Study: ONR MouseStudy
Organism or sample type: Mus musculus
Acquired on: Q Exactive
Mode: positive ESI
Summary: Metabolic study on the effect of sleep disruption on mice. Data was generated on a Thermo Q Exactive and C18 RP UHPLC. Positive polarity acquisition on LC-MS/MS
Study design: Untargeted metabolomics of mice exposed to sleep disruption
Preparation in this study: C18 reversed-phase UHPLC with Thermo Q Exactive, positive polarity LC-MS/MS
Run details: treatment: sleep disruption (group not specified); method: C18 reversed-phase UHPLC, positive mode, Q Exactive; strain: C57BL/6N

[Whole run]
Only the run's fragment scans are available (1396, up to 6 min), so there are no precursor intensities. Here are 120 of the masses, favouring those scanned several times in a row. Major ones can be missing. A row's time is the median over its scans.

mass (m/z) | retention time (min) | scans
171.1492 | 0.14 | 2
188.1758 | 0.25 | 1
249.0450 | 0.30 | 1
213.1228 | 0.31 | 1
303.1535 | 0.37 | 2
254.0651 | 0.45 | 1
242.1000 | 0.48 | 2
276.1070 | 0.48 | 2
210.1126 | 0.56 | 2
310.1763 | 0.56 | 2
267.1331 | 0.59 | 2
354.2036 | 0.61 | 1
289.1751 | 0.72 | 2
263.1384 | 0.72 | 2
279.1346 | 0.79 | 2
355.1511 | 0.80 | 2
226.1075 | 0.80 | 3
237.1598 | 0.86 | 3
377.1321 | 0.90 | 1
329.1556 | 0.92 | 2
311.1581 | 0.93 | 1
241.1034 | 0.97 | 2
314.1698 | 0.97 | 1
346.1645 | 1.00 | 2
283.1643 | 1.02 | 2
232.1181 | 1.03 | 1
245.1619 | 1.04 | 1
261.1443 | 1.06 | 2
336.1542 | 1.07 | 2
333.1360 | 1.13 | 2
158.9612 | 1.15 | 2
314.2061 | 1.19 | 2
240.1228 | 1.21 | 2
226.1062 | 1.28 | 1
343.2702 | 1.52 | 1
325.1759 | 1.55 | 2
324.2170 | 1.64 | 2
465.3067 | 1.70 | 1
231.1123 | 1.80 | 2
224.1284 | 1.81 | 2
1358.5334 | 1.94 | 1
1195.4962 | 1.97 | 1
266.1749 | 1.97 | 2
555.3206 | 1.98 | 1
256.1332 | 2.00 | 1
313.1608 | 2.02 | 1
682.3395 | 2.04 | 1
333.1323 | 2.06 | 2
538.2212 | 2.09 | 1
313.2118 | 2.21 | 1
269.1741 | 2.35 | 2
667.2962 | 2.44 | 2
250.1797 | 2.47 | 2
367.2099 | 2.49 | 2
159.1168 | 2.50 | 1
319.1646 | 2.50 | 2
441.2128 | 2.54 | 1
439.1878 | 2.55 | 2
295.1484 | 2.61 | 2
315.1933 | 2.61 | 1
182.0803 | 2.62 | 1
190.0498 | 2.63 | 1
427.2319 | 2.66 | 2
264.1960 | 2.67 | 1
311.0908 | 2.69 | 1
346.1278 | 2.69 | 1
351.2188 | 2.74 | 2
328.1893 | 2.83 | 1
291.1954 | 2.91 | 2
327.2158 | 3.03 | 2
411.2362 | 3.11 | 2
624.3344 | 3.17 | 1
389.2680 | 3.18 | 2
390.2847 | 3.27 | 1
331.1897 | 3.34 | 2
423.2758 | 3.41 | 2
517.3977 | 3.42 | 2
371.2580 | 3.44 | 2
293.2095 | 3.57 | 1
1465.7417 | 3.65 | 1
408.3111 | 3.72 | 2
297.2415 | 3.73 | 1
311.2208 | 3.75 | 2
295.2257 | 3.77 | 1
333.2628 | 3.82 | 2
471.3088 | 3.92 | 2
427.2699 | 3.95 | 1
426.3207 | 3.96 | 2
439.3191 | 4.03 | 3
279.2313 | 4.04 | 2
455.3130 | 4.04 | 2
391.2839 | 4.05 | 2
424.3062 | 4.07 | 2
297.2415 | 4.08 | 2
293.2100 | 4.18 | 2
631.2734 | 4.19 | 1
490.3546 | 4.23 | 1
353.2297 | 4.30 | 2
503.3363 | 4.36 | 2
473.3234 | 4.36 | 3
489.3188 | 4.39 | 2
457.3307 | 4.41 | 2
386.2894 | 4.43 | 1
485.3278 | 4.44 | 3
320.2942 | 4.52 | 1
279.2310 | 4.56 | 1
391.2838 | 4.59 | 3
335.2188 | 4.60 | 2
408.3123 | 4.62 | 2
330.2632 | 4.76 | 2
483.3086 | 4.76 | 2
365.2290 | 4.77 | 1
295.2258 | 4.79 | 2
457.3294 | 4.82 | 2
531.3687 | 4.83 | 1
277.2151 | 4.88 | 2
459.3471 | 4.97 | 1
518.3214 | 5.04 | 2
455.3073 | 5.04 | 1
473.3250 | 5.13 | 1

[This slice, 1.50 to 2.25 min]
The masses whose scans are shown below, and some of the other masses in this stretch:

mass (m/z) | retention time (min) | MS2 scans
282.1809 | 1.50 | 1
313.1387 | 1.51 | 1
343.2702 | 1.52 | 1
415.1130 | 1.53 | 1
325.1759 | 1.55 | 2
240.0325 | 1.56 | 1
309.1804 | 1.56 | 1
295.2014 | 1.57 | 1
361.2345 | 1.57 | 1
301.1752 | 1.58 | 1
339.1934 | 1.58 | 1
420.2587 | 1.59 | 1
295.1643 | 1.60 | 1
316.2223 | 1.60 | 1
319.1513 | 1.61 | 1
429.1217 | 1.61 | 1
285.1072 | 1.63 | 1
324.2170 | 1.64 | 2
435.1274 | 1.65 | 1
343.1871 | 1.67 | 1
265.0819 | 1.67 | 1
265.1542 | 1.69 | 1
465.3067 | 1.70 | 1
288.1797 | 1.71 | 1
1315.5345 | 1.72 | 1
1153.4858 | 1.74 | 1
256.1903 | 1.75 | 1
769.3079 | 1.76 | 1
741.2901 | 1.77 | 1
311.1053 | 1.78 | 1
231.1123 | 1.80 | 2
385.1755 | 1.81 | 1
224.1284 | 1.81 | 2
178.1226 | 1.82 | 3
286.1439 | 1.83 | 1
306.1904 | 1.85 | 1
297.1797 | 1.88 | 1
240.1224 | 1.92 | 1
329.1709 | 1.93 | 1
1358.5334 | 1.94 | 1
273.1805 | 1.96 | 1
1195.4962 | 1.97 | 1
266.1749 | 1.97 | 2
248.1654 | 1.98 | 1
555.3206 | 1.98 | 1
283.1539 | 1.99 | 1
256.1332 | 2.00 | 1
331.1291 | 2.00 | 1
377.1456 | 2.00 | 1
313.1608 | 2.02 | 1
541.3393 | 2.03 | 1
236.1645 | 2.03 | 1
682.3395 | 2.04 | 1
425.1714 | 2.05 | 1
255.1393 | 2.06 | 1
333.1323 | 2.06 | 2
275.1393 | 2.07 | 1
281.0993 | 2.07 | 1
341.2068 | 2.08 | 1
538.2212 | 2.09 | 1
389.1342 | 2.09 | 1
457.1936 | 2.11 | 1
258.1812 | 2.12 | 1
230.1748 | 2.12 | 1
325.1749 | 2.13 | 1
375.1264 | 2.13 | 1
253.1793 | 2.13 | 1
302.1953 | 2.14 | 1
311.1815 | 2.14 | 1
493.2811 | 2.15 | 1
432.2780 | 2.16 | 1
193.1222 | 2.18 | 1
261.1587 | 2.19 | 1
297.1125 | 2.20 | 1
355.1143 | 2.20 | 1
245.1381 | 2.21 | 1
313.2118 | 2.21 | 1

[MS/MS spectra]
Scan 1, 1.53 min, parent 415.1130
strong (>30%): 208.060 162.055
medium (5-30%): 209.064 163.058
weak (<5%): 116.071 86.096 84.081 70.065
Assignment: The ion is C20H19N2O8+. Confidence 0.98.
Assigned peaks: m/z 162.055 C9H8NO2+; m/z 208.060 C10H10NO4+

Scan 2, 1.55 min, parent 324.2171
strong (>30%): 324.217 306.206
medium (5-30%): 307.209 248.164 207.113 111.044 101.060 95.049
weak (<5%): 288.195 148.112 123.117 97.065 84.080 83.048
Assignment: C18H30NO4+; most likely C18H29NO4 as [M+H]+. No structure assigned. Confidence 0.74.
Assigned peaks: m/z 83.048 C5H7O+; m/z 84.080 C5H10N+; m/z 95.049 C6H7O+; m/z 97.065 C6H9O+; m/z 101.060 C5H9O2+; m/z 111.044 C6H7O2+; m/z 123.117 C9H15+; m/z 148.112 C10H14N+; m/z 248.164 C15H22NO2+; m/z 288.195 C18H26NO2+; m/z 306.206 C18H28NO3+; m/z 324.217 C18H30NO4+ (precursor)

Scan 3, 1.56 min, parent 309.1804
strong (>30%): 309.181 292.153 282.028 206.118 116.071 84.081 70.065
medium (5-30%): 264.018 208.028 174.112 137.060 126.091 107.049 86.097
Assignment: The ion is C16H25N2O4+. Confidence 0.98.
Assigned peaks: m/z 70.065 C4H8N+; m/z 84.081 C5H10N+; m/z 86.097 C5H12N+; m/z 107.049 C7H7O+; m/z 116.071 C5H10NO2+; m/z 126.091 C7H12NO+; m/z 137.060 C8H9O2+; m/z 174.112 C8H16NO3+; m/z 206.118 C12H16NO2+; m/z 292.153 C16H22NO4+; m/z 309.181 C16H25N2O4+ (precursor)

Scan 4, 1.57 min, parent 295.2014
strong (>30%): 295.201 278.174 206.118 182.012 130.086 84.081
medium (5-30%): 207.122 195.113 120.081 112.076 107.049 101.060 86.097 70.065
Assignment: Best ion formula, uncertain: C16H27N2O3+. Confidence 0.50.
Assigned peaks: m/z 70.065 C4H8N+; m/z 84.081 C5H10N+; m/z 86.097 C5H12N+; m/z 101.060 C5H9O2+; m/z 107.049 C7H7O+; m/z 112.076 C6H10NO+; m/z 120.081 C8H10N+; m/z 130.086 C6H12NO2+; m/z 195.113 C10H15N2O2+; m/z 206.118 C12H16NO2+; m/z 278.174 C16H24NO3+; m/z 295.201 C16H27N2O3+ (precursor)

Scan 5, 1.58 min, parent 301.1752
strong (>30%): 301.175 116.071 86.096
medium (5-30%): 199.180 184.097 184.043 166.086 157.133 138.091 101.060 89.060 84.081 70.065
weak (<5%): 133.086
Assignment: C14H25N2O5+; most likely C14H24N2O5 as [M+H]+. No structure assigned. Confidence 0.90. Likely class: Carboxylic acids and derivatives.
Assigned peaks: m/z 70.065 C4H8N+; m/z 84.081 C5H10N+; m/z 86.096 C5H12N+; m/z 89.060 C4H9O2+; m/z 101.060 C5H9O2+; m/z 116.071 C5H10NO2+; m/z 138.091 C8H12NO+; m/z 157.133 C8H17N2O+; m/z 166.086 C9H12NO2+; m/z 184.097 C9H14NO3+; m/z 199.180 C11H23N2O+; m/z 301.175 C14H25N2O5+ (precursor)

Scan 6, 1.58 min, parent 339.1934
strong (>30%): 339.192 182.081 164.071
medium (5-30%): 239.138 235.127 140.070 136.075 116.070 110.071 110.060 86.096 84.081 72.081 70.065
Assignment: Small ions: 116.070 C5H10NO2+, 86.096 C5H12N+, 84.081 C5H10N+, 72.081 C4H10N+, 70.065 C4H8N+. Candidate ion formulas, none certain: C17H27N2O5+, score 0.09. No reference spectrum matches.

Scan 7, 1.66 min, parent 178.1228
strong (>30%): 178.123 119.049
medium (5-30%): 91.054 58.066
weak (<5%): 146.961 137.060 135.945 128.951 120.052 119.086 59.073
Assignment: The ion is C11H16NO+. Confidence 1.00.
Possible structures for C11H16NO [M]+ (probability): (3-formylphenyl)methyl-trimethylazanium, C[N+](C)(C)Cc1cccc(C=O)c1 34%; (2-formylphenyl)methyl-trimethylazanium, C[N+](C)(C)Cc1ccccc1C=O 27%; trimethyl(phenacyl)azanium, C[N+](C)(C)CC(=O)c1ccccc1 16%; (4-formylphenyl)methyl-trimethylazanium, C[N+](C)(C)Cc1ccc(C=O)cc1 4%; not listed 19%
Assigned peaks: m/z 58.066 C3H8N+; m/z 91.054 C7H7+; m/z 119.049 C8H7O+; m/z 178.123 C11H16NO+ (precursor)

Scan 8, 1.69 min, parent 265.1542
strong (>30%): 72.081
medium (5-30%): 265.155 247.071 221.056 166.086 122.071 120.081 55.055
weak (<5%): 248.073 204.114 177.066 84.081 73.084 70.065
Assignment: Level 3: C14H20N2O3 | [M+H]+ | Valylphenylalanine or isomer | CC(C)C(N)C(=O)NC(Cc1ccccc1)C(=O)O.
Assigned peaks: m/z 55.055 C4H7+; m/z 70.065 C4H8N+; m/z 72.081 C4H10N+; m/z 84.081 C5H10N+; m/z 120.081 C8H10N+; m/z 166.086 C9H12NO2+; m/z 265.155 C14H21N2O3+ (precursor)

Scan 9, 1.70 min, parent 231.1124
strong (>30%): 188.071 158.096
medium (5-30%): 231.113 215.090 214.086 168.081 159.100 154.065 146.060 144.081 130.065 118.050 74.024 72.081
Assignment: Neutral formula C13H14N2O2 ([M+H]+); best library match Tetrahydroharman-3-carboxylic acid, SMILES CC1NC(C(=O)O)Cc2c1[nH]c1ccccc21.
Assigned peaks: m/z 74.024 C2H4NO2+; m/z 130.065 C9H8N+ indolylmethyl (quinolinium); m/z 144.081 C10H10N+; m/z 146.060 C9H8NO+; m/z 154.065 C11H8N+; m/z 158.096 C11H12N+; m/z 168.081 C12H10N+; m/z 188.071 C11H10NO2+; m/z 214.086 C13H12NO2+; m/z 231.113 C13H15N2O2+ (precursor)

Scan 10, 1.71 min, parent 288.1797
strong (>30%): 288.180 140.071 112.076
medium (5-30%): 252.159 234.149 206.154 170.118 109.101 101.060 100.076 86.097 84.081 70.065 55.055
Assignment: C14H26NO5+; most likely C14H25NO5 as [M+H]+. No structure assigned. Confidence 0.89.
Assigned peaks: m/z 55.055 C4H7+; m/z 70.065 C4H8N+; m/z 84.081 C5H10N+; m/z 86.097 C5H12N+; m/z 100.076 C5H10NO+; m/z 101.060 C5H9O2+; m/z 109.101 C8H13+; m/z 112.076 C6H10NO+; m/z 140.071 C7H10NO2+; m/z 170.118 C9H16NO2+; m/z 206.154 C13H20NO+; m/z 234.149 C14H20NO2+; m/z 252.159 C14H22NO3+; m/z 288.180 C14H26NO5+ (precursor)

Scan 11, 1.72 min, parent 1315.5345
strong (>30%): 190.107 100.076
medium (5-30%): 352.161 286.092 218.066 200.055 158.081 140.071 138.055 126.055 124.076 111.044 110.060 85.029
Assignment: Small ions: 85.029 C4H5O2+. No confident formula. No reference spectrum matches.

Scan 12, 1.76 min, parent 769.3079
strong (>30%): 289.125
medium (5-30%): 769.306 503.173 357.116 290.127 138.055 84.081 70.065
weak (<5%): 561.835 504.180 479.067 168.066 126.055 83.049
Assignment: Small ions: 84.081 C5H10N+, 70.065 C4H8N+. No confident formula. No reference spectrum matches.

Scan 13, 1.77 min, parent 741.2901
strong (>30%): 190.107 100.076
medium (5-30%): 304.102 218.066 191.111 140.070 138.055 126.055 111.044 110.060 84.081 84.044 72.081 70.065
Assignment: Small ions: 84.081 C5H10N+, 84.044 C4H6NO+, 72.081 C4H10N+, 70.065 C4H8N+. Candidate ion formulas, none certain: C30H49N2O19+, score 0.13. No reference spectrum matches.

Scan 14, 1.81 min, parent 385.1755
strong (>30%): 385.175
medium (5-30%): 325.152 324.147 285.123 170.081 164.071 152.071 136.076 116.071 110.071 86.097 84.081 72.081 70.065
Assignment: Small ions: 116.071 C5H10NO2+, 86.097 C5H12N+, 84.081 C5H10N+, 72.081 C4H10N+, 70.065 C4H8N+. No confident formula. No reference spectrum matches.

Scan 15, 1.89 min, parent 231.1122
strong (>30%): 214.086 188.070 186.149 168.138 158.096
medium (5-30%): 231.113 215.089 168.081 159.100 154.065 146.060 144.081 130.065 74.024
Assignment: The ion is C13H15N2O2+. Confidence 1.00. Likely class: Harmala alkaloids. May be an in-source fragment.
Assigned peaks: m/z 74.024 C2H4NO2+; m/z 130.065 C9H8N+; m/z 144.081 C10H10N+; m/z 146.060 C9H8NO+; m/z 154.065 C11H8N+; m/z 158.096 C11H12N+; m/z 168.081 C12H10N+; m/z 188.070 C11H10NO2+; m/z 214.086 C13H12NO2+; m/z 231.113 C13H15N2O2+ (precursor)

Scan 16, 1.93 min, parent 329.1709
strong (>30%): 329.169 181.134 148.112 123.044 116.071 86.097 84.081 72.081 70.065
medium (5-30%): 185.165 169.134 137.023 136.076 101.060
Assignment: Best ion formula, uncertain: C15H25N2O6+. This ion alone may not settle the call. Confidence 0.72.
Assigned peaks: m/z 70.065 C4H8N+; m/z 72.081 C4H10N+; m/z 84.081 C5H10N+; m/z 86.097 C5H12N+; m/z 101.060 C5H9O2+; m/z 116.071 C5H10NO2+; m/z 123.044 C7H7O2+; m/z 136.076 C8H10NO+; m/z 137.023 C7H5O3+; m/z 148.112 C10H14N+; m/z 169.134 C9H17N2O+; m/z 181.134 C10H17N2O+; m/z 185.165 C10H21N2O+; m/z 329.169 C15H25N2O6+ (precursor)

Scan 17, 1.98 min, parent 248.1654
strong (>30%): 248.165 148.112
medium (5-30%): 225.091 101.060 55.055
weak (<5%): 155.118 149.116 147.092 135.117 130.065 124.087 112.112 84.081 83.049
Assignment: The ion is C15H22NO2+. Confidence 0.99.
Assigned peaks: m/z 55.055 C4H7+; m/z 83.049 C5H7O+; m/z 84.081 C5H10N+; m/z 101.060 C5H9O2+; m/z 112.112 C7H14N+; m/z 130.065 C9H8N+; m/z 135.117 C10H15+; m/z 148.112 C10H14N+; m/z 248.165 C15H22NO2+ (precursor)

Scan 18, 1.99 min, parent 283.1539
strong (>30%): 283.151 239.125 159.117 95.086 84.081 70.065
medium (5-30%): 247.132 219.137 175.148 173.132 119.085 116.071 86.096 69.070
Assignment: Mass differences fit CH2O2 + H2O to 219.137. Small ions: 173.132 C13H17+, 159.117 C12H15+, 119.085 C9H11+, 116.071 C5H10NO2+, 95.086 C7H11+, 86.096 C5H12N+, 84.081 C5H10N+, 70.065 C4H8N+, 69.070 C5H9+. No confident formula. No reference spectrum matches.

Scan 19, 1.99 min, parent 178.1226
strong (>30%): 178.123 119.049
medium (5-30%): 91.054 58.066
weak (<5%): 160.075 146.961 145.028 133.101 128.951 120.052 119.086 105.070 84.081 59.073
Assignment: The ion is C11H16NO+. Confidence 1.00.
Possible structures for C11H16NO [M]+ (probability): (3-formylphenyl)methyl-trimethylazanium, C[N+](C)(C)Cc1cccc(C=O)c1 34%; (2-formylphenyl)methyl-trimethylazanium, C[N+](C)(C)Cc1ccccc1C=O 27%; trimethyl(phenacyl)azanium, C[N+](C)(C)CC(=O)c1ccccc1 16%; (4-formylphenyl)methyl-trimethylazanium, C[N+](C)(C)Cc1ccc(C=O)cc1 4%; not listed 19%
Assigned peaks: m/z 58.066 C3H8N+; m/z 91.054 C7H7+; m/z 119.049 C8H7O+; m/z 119.086 C9H11+; m/z 178.123 C11H16NO+ (precursor)

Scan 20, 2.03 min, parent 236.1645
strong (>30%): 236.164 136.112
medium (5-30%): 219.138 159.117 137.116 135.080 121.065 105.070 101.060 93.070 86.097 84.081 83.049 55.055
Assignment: C14H22NO2+; most likely C14H21NO2 as [M+H]+. No structure assigned. Confidence 0.82.
Assigned peaks: m/z 55.055 C4H7+; m/z 83.049 C5H7O+; m/z 84.081 C5H10N+; m/z 86.097 C5H12N+; m/z 93.070 C7H9+; m/z 101.060 C5H9O2+; m/z 105.070 C8H9+; m/z 121.065 C8H9O+; m/z 135.080 C9H11O+; m/z 136.112 C9H14N+; m/z 159.117 C12H15+; m/z 219.138 C14H19O2+; m/z 236.164 C14H22NO2+ (precursor)

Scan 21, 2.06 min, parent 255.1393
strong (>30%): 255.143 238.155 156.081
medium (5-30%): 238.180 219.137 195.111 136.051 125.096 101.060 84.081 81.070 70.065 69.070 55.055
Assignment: Small ions: 81.070 C6H9+, 70.065 C4H8N+, 69.070 C5H9+, 55.055 C4H7+. No confident formula. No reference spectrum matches.

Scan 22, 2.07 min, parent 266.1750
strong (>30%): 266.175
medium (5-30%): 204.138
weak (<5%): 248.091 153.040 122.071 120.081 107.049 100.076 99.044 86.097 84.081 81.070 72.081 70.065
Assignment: The ion is C15H24NO3+. Confidence 0.94.
Assigned peaks: m/z 81.070 C6H9+; m/z 99.044 C5H7O2+; m/z 107.049 C7H7O+; m/z 204.138 C13H18NO+; m/z 266.175 C15H24NO3+ (precursor)

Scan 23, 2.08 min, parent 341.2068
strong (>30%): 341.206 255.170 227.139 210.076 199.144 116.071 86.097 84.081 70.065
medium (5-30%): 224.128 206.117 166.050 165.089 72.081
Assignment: Best ion formula, uncertain: C17H29N2O5+. Confidence 0.58.
Assigned peaks: m/z 70.065 C4H8N+; m/z 72.081 C4H10N+; m/z 84.081 C5H10N+; m/z 86.097 C5H12N+; m/z 116.071 C5H10NO2+; m/z 166.050 C8H8NO3+; m/z 199.144 C10H19N2O2+; m/z 206.117 C12H16NO2+; m/z 210.076 C10H12NO4+; m/z 224.128 C12H18NO3+; m/z 227.139 C11H19N2O3+; m/z 255.170 C13H23N2O3+; m/z 341.206 C17H29N2O5+ (precursor)

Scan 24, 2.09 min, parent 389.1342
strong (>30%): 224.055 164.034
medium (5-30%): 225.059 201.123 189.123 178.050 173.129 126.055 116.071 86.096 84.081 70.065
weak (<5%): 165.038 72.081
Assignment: C19H21N2O7+; most likely C19H20N2O7 as [M+H]+. No structure assigned. Confidence 0.92.
Assigned peaks: m/z 70.065 C4H8N+; m/z 72.081 C4H10N+; m/z 84.081 C5H10N+; m/z 86.096 C5H12N+; m/z 116.071 C5H10NO2+; m/z 126.055 C6H8NO2+; m/z 164.034 C8H6NO3+; m/z 178.050 C9H8NO3+; m/z 224.055 C10H10NO5+

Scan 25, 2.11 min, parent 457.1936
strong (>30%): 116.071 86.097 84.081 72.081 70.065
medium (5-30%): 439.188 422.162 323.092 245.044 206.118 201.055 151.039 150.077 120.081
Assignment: Small ions: 120.081 C8H10N+, 116.071 C5H10NO2+, 86.097 C5H12N+, 84.081 C5H10N+, 72.081 C4H10N+, 70.065 C4H8N+. No confident formula. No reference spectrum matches.

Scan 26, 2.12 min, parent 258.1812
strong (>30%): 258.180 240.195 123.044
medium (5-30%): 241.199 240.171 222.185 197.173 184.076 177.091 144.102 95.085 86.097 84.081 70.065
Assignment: Small ions: 95.085 C7H11+, 86.097 C5H12N+, 84.081 C5H10N+, 70.065 C4H8N+. No confident formula. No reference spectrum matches.

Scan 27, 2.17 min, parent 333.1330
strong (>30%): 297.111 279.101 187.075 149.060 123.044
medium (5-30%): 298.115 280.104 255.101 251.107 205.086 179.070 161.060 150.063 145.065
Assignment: The ion is C18H21O6+. Confidence 1.00.
Assigned peaks: m/z 123.044 C7H7O2+; m/z 145.065 C10H9O+; m/z 149.060 C9H9O2+; m/z 161.060 C10H9O2+; m/z 179.070 C10H11O3+; m/z 187.075 C12H11O2+; m/z 205.086 C12H13O3+; m/z 251.107 C17H15O2+; m/z 255.101 C16H15O3+; m/z 279.101 C18H15O3+; m/z 297.111 C18H17O4+

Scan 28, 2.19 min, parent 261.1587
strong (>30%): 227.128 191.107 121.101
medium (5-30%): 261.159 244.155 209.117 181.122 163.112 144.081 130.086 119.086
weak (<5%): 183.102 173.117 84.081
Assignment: Small ions: 144.081 C10H10N+, 119.086 C9H11+. No confident formula. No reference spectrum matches.

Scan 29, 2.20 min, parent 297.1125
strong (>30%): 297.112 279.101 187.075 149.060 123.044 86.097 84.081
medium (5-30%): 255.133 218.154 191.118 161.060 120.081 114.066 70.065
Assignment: Possibly a dimer of the ion at 149.060. Mass differences fit H2O to 279.101. Small ions: 120.081 C8H10N+, 86.097 C5H12N+, 84.081 C5H10N+, 70.065 C4H8N+. No confident formula. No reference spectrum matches.

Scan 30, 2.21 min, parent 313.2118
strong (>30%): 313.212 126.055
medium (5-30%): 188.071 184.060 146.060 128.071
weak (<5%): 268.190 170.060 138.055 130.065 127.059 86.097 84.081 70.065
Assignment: Mass differences fit CH3NO to 268.190. Small ions: 86.097 C5H12N+, 84.081 C5H10N+, 70.065 C4H8N+. No confident formula. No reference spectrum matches.

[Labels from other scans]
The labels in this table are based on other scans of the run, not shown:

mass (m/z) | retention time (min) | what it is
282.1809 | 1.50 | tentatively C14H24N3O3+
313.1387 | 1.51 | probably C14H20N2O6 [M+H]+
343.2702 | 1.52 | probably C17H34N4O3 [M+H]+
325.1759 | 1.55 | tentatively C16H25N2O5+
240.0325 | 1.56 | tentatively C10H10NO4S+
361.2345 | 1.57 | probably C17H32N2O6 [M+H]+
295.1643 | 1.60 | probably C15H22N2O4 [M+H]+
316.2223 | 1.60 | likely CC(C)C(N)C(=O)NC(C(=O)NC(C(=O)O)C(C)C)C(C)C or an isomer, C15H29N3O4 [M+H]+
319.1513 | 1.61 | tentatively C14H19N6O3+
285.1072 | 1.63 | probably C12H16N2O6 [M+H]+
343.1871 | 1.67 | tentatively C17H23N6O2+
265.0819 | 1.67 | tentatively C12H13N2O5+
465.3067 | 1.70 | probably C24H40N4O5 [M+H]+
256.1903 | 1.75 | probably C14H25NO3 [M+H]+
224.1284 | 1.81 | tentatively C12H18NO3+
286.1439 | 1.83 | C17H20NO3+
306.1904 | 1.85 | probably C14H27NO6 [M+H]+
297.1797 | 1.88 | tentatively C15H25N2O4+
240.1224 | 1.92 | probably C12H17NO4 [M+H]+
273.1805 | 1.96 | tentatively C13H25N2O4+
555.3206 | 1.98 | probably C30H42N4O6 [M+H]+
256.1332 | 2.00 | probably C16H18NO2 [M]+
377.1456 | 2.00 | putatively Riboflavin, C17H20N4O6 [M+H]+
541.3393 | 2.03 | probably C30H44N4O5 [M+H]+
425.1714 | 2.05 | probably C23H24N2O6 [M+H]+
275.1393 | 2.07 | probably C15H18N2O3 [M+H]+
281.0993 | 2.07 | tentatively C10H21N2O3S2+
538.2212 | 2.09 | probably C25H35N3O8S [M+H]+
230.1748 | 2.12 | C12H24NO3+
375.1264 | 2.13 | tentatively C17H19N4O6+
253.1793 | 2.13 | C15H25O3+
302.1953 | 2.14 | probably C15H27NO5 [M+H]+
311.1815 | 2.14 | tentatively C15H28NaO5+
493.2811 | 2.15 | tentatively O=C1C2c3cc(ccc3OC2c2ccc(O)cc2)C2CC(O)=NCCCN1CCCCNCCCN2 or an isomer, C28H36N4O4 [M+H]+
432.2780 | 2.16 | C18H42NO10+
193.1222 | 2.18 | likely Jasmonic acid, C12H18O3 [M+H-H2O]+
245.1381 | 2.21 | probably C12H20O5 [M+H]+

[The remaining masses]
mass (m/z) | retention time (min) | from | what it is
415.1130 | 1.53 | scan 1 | C20H19N2O8+
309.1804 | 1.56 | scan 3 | C16H25N2O4+
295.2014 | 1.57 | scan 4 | tentatively C16H27N2O3+
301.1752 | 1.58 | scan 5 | probably C14H24N2O5 [M+H]+
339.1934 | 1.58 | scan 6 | not assigned
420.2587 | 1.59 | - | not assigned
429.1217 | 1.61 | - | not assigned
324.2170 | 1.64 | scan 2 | probably C18H29NO4 [M+H]+
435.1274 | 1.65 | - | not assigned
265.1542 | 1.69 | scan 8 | tentatively Valylphenylalanine or an isomer, C14H20N2O3 [M+H]+
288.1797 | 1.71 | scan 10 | probably C14H25NO5 [M+H]+
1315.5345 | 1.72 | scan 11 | not assigned
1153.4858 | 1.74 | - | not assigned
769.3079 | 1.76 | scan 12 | not assigned
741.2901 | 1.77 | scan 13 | not assigned
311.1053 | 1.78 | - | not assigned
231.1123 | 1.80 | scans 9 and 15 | putatively Tetrahydroharman-3-carboxylic acid, C13H14N2O2 [M+H]+
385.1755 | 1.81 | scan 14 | not assigned
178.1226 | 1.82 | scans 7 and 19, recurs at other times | C11H16NO+ (perhaps background, or a peak's tail)
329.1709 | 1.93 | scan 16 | tentatively C15H25N2O6+
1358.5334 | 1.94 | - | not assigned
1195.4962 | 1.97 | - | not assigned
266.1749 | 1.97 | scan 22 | C15H24NO3+
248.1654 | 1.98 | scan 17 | C15H22NO2+
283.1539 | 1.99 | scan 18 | not assigned
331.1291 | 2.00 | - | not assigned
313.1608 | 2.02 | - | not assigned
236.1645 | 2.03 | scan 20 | probably C14H21NO2 [M+H]+
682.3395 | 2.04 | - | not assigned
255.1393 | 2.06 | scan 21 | not assigned
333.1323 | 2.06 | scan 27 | C18H21O6+
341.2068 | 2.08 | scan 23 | tentatively C17H29N2O5+
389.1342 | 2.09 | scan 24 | probably C19H20N2O7 [M+H]+
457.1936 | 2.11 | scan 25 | not assigned
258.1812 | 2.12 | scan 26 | not assigned
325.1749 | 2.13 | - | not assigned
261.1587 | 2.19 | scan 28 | not assigned
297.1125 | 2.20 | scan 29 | not assigned
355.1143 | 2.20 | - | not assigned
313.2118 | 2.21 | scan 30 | not assigned